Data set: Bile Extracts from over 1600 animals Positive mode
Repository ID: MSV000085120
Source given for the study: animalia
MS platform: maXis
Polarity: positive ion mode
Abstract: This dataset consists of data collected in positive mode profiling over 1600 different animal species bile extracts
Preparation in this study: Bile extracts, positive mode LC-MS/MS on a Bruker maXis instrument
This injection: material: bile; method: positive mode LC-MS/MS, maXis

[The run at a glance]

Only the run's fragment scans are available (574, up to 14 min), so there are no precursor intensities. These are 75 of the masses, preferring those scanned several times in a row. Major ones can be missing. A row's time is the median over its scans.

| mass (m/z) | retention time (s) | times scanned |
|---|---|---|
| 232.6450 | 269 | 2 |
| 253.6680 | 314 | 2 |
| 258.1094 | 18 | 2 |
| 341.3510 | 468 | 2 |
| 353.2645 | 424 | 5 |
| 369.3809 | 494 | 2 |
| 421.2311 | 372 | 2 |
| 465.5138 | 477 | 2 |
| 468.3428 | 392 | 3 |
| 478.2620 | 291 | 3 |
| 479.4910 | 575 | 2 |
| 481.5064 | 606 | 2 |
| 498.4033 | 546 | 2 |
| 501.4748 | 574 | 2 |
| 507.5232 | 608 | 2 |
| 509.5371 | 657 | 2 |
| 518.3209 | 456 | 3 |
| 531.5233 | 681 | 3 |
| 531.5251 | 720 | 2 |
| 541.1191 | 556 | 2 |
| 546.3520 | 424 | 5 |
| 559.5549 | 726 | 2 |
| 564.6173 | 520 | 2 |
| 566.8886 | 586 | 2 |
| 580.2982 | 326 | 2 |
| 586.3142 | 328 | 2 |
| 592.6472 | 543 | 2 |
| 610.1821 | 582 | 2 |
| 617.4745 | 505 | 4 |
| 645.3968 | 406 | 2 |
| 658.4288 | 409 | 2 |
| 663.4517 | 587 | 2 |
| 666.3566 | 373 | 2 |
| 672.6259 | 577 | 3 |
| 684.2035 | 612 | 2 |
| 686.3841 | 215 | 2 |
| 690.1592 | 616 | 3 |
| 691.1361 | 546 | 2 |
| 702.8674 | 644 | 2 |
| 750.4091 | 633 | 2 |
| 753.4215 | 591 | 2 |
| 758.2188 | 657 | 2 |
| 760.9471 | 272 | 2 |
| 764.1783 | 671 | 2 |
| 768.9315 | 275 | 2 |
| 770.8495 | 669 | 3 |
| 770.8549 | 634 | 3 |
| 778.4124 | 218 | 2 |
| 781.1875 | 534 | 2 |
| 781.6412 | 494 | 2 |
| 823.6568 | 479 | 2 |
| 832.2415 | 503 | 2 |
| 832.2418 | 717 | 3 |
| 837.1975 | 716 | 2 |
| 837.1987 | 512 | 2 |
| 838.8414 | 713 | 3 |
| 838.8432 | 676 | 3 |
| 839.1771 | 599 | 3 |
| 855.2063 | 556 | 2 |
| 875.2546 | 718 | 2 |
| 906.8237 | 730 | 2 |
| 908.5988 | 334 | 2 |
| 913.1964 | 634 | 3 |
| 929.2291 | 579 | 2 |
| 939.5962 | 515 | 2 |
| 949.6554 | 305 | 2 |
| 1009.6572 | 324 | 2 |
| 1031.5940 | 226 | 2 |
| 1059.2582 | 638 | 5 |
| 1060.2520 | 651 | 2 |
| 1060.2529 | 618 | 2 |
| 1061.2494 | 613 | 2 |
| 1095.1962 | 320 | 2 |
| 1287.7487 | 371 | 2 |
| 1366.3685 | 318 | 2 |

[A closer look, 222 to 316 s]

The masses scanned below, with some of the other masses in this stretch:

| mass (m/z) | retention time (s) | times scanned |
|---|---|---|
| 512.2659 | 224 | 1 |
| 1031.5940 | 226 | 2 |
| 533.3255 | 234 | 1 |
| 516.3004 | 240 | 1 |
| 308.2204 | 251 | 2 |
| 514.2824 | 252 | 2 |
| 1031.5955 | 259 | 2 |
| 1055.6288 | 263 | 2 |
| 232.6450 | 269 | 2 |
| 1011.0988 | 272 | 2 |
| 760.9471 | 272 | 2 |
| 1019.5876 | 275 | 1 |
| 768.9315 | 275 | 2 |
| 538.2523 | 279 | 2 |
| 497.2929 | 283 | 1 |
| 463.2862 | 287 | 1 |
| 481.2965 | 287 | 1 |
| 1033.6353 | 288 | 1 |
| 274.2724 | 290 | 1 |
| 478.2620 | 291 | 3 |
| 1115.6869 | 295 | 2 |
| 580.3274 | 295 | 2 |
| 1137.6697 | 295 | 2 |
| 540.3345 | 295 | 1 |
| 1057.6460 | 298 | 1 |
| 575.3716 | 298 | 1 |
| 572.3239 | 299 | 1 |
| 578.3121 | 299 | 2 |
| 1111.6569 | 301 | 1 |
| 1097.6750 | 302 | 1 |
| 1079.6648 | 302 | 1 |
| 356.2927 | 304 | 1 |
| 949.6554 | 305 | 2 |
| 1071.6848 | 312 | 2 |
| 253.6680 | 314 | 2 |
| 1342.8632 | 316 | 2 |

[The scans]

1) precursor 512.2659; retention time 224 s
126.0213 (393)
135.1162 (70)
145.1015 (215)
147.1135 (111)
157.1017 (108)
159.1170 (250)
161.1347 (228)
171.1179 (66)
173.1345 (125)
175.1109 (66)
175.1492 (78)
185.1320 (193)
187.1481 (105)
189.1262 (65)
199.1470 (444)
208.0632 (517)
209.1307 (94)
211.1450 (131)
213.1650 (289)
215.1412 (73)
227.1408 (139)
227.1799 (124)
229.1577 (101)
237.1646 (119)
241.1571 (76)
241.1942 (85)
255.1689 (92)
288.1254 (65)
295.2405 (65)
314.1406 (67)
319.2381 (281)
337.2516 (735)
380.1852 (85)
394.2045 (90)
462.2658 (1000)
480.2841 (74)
Level 3: related to the [M+H-H2O]+ ion of (((3a,7a,14a)-3,7,14-trihydroxy-24-oxocholan-24-yl)amino)ethanesulfonic acid, CC(CCC(=O)NCCS(=O)(=O)O)C1CCC2(O)C3C(O)CC4CC(O)CCC4(C)C3CCC12C, with +O -H2 (+13.9793 Da). Ion formula C26H42NO7S+. Likely change: CH2 oxidized to a carbonyl. Treat the relationship as a lead only.
Assigned peaks:
319.2381 C24H31+
314.1406 C15H24NO4S+
295.2405 C22H31+
288.1254 C13H22NO4S+
241.1942 C18H25+
241.1571 C17H21O+
229.1577 C16H21O+
227.1408 C16H19O+
215.1412 C15H19O+
213.1650 C13H25S+
209.1307 C16H17+
208.0632 C7H14NO4S+
199.1470 C15H19+
189.1262 C13H17O+
187.1481 C14H19+
185.1320 C14H17+
175.1492 C10H23S+
175.1109 C12H15O+
173.1345 C10H21S+
171.1179 C10H19S+
161.1347 C9H21S+
159.1170 C12H15+
157.1017 C12H13+
145.1015 C11H13+
126.0213 C2H8NO3S+

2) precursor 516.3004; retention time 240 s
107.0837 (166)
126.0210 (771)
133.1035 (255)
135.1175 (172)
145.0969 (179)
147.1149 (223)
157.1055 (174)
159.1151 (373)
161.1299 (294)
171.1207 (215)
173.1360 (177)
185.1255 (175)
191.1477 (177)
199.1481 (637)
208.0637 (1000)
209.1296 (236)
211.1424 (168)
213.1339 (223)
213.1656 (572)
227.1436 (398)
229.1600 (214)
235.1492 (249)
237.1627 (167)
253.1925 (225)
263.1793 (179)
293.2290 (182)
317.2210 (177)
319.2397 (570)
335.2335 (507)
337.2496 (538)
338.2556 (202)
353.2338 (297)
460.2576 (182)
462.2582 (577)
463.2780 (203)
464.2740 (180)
The ion is C26H46NO7S+. Likely class: Steroids and steroid derivatives.
Assigned peaks:
337.2496 C24H33O+
335.2335 C24H31O+
319.2397 C24H31+
253.1925 C19H25+
237.1627 C18H21+
229.1600 C13H25OS+
213.1656 C13H25S+
209.1296 C16H17+
208.0637 C7H14NO4S+
199.1481 C15H19+
173.1360 C10H21S+
171.1207 C10H19S+
159.1151 C12H15+
147.1149 C11H15+
135.1175 C10H15+
133.1035 C7H17S+
126.0210 C2H8NO3S+
107.0837 C8H11+

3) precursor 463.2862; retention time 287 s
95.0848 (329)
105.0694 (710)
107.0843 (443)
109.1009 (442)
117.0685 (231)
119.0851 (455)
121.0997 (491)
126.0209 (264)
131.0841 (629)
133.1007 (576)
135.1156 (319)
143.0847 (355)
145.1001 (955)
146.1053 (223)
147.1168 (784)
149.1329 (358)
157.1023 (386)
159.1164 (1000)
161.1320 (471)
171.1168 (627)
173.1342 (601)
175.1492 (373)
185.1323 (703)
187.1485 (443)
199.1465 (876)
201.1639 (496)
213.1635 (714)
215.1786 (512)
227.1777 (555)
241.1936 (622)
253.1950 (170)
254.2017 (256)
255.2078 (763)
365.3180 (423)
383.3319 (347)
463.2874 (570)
Ion formula probably C27H43O4S+. Another ion of the same compound would help confirm this.
Assigned peaks:
463.2874 C27H43O4S+ precursor
383.3319 C27H43O+
365.3180 C27H41+
255.2078 C19H27+
241.1936 C18H25+
227.1777 C17H23+
215.1786 C16H23+
213.1635 C16H21+
201.1639 C15H21+
199.1465 C15H19+
187.1485 C14H19+
185.1323 C14H17+
175.1492 C10H23S+
173.1342 C10H21S+
171.1168 C13H15+
161.1320 C12H17+
159.1164 C12H15+
157.1023 C9H17S+
149.1329 C11H17+
147.1168 C11H15+
145.1001 C11H13+
143.0847 C11H11+
135.1156 C10H15+
133.1007 C10H13+
131.0841 C10H11+
121.0997 C9H13+
119.0851 C9H11+
117.0685 C9H9+
109.1009 C8H13+
107.0843 C8H11+
105.0694 C8H9+
95.0848 C7H11+

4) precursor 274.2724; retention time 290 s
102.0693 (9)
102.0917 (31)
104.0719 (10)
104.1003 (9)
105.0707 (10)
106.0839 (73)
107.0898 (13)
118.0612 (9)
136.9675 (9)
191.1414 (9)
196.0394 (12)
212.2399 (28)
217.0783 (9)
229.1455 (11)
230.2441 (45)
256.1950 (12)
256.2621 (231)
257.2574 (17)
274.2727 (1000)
Likely formula C16H35NO2 ([M+H]+, ion C16H36NO2+). A better scan would help confirm this.
Possible structures (probability):
Palmitic acid, CCCCCCCCCCCCCCCC(=O)O as [M+NH4]+: 0.17
Lauryldiethanolamine, CCCCCCCCCCCCN(CCO)CCO as [M+H]+: 0.05
none of these: 0.78
Assigned peaks:
274.2727 C16H36NO2+ precursor
256.2621 C16H34NO+
102.0917 C5H12NO+

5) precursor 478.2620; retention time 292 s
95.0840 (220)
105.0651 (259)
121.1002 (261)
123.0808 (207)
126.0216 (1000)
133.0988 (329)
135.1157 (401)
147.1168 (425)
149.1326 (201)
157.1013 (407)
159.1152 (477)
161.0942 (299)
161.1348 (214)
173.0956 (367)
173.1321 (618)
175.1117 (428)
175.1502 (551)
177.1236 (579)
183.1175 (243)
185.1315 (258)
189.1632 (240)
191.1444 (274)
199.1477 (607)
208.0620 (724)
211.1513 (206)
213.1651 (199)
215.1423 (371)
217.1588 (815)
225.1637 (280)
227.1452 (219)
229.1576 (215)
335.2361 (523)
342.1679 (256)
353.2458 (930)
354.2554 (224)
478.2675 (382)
Likely formula C26H39NO5S ([M+H]+, ion C26H40NO5S+). Likely class: Steroids and steroid derivatives.
Possible structures (probability):
CC(CCC(=O)NCCS(=O)(=O)O)C1CCC2C3C=CC4=CC(=O)CCC4(C)C3CCC12C as [M+H]+ (in silico): 0.17
CC(CCC(=O)NCCS(=O)(=O)O)C1CCC2C3C(O)CC4=CC(=O)CCC4(C)C3CCC12C as [M+H-H2O]+: 0.06
none of these: 0.77
Assigned peaks:
353.2458 C24H33O2+
342.1679 C20H24NO4+
229.1576 C16H21O+
227.1452 C13H23OS+
225.1637 C17H21+
217.1588 C15H21O+
215.1423 C15H19O+
213.1651 C13H25S+
211.1513 C13H23S+
208.0620 C7H14NO4S+
199.1477 C15H19+
191.1444 C10H23OS+
189.1632 C14H21+
185.1315 C14H17+
183.1175 C14H15+
175.1502 C10H23S+
175.1117 C12H15O+
173.1321 C13H17+
173.0956 C12H13O+
161.1348 C9H21S+
161.0942 C11H13O+
159.1152 C12H15+
157.1013 C12H13+
149.1326 C11H17+
147.1168 C11H15+
135.1157 C10H15+
126.0216 C2H8NO3S+
123.0808 C8H11O+
121.1002 C9H13+
95.0840 C7H11+

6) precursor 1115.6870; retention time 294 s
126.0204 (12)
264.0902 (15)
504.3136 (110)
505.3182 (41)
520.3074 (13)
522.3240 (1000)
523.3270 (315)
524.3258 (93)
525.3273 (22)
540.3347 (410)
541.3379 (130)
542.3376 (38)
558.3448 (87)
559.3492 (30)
The ion is C58H103N2O14S2+. Some main peaks are unassigned, so the spectrum may be mixed.

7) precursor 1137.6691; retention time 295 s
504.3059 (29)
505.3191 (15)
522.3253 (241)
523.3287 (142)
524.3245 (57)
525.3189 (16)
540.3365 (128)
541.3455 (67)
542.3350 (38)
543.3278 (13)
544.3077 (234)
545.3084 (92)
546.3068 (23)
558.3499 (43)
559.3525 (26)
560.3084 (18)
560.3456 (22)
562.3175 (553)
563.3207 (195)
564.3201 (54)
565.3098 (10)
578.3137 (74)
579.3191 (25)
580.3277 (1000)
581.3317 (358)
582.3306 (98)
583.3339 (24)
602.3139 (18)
Ion formula probably C58H102N2NaO14S2+. Some main peaks are unassigned, so the spectrum may be mixed.

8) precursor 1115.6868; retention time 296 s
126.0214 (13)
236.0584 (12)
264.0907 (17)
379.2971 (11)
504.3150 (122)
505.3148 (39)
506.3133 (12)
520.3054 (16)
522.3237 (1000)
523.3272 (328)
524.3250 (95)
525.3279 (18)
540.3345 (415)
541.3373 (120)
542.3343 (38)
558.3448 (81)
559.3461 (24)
The ion is C58H103N2O14S2+. Some main peaks are unassigned, so the spectrum may be mixed.

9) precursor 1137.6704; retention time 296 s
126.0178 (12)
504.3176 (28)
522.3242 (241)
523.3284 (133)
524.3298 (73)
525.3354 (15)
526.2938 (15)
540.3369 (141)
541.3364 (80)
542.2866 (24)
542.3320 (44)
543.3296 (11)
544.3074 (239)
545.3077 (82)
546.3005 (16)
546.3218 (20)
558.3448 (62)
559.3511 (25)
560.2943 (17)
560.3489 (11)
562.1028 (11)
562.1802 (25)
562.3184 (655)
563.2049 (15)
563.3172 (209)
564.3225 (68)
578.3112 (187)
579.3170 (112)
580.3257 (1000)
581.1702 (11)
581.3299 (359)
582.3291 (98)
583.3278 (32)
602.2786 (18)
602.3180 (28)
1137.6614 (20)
Ion formula probably C58H102N2NaO14S2+. Some main peaks are unassigned, so the spectrum may be mixed.

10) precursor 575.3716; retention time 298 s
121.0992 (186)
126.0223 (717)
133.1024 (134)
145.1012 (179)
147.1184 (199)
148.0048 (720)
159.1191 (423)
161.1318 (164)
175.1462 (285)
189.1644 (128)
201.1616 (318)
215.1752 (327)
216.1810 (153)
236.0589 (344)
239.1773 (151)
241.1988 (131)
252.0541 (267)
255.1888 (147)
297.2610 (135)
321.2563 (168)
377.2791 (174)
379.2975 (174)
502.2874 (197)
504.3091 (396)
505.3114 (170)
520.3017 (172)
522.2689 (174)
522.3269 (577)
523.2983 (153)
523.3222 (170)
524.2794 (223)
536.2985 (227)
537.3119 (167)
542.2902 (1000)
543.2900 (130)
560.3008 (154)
Ion formula probably C29H55N2O7S+.
Possible structures for C29H51NO7S [M+NH4]+ (probability):
CC(CCCC(C)C1CCC2C3C(O)CC4CC(O)CCC4(C)C3CC(O)C12C)C(=O)NCCS(=O)(=O)O: 0.23
COC1CC2CCC(C(O)CC3CC(O)CCC32C)C2CCC(C(C)CCC(=O)NCCS(=O)(=O)O)C12C: 0.03
none of these: 0.74
Assigned peaks:
523.3222 C28H47N2O5S+
522.3269 C29H48NO5S+
321.2563 C16H37N2O2S+
297.2610 C19H37S+
255.1888 C14H27N2S+
252.0541 C8H14NO6S+
241.1988 C15H29S+
239.1773 C18H23+
236.0589 C8H14NO5S+
215.1752 C11H23N2O2+
201.1616 C15H21+
189.1644 C14H21+
175.1462 C13H19+
161.1318 C12H17+
159.1191 C9H19S+
148.0048 C4H6NO3S+
147.1184 C8H19S+
145.1012 C11H13+
126.0223 C2H8NO3S+
121.0992 C9H13+

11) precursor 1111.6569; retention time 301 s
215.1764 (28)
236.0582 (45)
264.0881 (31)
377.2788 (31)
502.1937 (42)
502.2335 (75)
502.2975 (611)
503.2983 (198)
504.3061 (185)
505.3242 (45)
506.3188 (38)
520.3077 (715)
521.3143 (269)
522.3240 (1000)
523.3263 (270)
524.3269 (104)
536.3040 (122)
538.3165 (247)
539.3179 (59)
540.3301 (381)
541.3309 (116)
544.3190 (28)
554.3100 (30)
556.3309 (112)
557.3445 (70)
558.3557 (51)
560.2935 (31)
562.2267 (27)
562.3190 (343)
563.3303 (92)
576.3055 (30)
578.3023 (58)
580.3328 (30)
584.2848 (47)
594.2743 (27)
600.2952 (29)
The ion is C58H99N2O14S2+. Another ion of the same compound would help confirm this. Some main peaks are unassigned, so the spectrum may be mixed.

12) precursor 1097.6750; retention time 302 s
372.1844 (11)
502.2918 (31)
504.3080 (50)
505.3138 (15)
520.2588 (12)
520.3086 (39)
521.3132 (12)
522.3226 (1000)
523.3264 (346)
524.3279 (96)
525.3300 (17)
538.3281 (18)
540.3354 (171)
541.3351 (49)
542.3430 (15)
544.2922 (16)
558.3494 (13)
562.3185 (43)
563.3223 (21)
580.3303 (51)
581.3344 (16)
The ion is C52H104N2NaO16P2+. Another ion of the same compound would help confirm this. Some main peaks are unassigned, so the spectrum may be mixed.

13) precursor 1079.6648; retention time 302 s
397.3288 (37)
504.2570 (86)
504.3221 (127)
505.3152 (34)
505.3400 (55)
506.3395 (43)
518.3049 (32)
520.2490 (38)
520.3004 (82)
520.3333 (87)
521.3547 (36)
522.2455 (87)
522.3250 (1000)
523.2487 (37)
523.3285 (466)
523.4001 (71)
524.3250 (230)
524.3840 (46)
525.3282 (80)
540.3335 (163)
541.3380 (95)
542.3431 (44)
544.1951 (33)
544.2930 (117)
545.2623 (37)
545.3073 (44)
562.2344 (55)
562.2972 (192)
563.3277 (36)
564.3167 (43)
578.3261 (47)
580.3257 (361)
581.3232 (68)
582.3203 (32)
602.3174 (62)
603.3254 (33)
Ion formula probably C58H99N2O12S2+. Another ion of the same compound would help confirm this. Some main peaks are unassigned, so the spectrum may be mixed.

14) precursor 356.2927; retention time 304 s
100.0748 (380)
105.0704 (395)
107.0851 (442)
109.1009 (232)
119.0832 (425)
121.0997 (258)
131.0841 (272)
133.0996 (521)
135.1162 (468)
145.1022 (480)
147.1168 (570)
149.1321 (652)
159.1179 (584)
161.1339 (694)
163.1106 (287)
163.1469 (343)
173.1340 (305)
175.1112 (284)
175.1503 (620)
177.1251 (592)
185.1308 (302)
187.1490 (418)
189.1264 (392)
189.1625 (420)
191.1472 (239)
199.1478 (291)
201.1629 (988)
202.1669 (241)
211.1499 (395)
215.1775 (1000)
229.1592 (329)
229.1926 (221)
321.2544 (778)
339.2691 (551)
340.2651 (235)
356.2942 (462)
Likely formula C24H41NO3 ([M+H-2H2O]+, ion C24H38NO+). Likely class: Steroids and steroid derivatives.
Possible structures (probability):
CC(CCC(N)=O)C1CCC2C3C(O)CC4CC(O)CCC4(C)C3CCC12C as [M+H-2H2O]+: 0.16
CC(CCC(N)=O)C1CCC2C3CC(O)C4CC(O)CCC4(C)C3CCC12C as [M+H-2H2O]+ (in silico): 0.11
CC(CCC(N)=O)C1CCC2C3=CCC4CC(O)CCC4(C)C3CCC21C as [M+H-H2O]+: 0.10
none of these: 0.63
Assigned peaks:
356.2942 C24H38NO+ precursor
340.2651 C23H34NO+
339.2691 C24H35O+
321.2544 C24H33+
229.1926 C17H25+
229.1592 C16H21O+
215.1775 C16H23+
201.1629 C15H21+
199.1478 C15H19+
189.1625 C14H21+
189.1264 C13H17O+
185.1308 C14H17+
177.1251 C12H17O+
175.1112 C12H15O+
163.1469 C12H19+
163.1106 C11H15O+
149.1321 C11H17+
147.1168 C11H15+
135.1162 C10H15+
133.0996 C10H13+
131.0841 C10H11+
121.0997 C9H13+
109.1009 C8H13+
107.0851 C8H11+
105.0704 C8H9+
100.0748 C5H10NO+

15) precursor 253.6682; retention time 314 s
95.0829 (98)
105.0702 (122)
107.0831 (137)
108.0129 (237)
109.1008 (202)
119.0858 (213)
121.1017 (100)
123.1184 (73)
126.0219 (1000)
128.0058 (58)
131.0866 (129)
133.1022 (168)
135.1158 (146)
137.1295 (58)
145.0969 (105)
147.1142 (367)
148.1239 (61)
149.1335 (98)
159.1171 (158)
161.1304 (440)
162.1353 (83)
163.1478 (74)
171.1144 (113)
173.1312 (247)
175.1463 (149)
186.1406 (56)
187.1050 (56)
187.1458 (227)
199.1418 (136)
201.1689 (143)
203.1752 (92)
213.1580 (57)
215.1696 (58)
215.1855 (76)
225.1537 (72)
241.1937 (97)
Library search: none. No formula scored well.

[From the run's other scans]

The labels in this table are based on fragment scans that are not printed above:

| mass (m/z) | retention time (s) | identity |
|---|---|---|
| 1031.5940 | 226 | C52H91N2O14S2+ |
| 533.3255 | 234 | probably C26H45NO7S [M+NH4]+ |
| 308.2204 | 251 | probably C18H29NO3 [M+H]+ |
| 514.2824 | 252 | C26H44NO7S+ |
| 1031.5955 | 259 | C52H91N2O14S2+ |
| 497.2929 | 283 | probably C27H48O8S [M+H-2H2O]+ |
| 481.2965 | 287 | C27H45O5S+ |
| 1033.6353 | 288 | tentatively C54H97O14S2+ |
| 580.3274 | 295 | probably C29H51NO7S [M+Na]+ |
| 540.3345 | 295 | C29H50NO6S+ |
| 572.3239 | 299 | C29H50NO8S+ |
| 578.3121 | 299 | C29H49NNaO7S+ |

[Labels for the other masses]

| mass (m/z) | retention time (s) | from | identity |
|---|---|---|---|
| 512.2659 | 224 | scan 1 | C26H42NO7S+ |
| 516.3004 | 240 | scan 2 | C26H46NO7S+ |
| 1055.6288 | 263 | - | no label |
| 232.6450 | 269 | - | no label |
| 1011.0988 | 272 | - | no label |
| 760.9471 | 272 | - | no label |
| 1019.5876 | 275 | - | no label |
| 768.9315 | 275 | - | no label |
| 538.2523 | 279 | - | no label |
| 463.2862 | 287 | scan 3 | tentatively C27H43O4S+ |
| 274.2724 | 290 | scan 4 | probably C16H35NO2 [M+H]+ |
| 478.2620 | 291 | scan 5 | probably C26H39NO5S [M+H]+ |
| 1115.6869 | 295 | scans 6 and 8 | probably C58H103N2O14S2+ (the spectrum may be mixed) |
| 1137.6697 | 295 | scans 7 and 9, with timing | probably [2M+Na]+ of the molecule that gives 580.3274 (C29H51NO7S) |
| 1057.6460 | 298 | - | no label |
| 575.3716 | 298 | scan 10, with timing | probably [M+NH4]+ of the molecule that gives 580.3274 (C29H51NO7S) |
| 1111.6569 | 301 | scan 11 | probably C58H99N2O14S2+ (the spectrum may be mixed) |
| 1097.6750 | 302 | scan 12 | probably C52H104N2NaO16P2+ (the spectrum may be mixed) |
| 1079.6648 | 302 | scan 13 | tentatively C58H99N2O12S2+ (the spectrum may be mixed) |
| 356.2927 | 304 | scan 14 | probably C24H41NO3 [M+H-2H2O]+ |
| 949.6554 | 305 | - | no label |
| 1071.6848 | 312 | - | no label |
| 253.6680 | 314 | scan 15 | no label |
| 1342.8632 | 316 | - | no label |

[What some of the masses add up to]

- At 295 s, 3 masses probably come from one molecule, C29H51NO7S: 580.3274 [M+Na]+, 575.3716 [M+NH4]+ and 1137.6697 [2M+Na]+.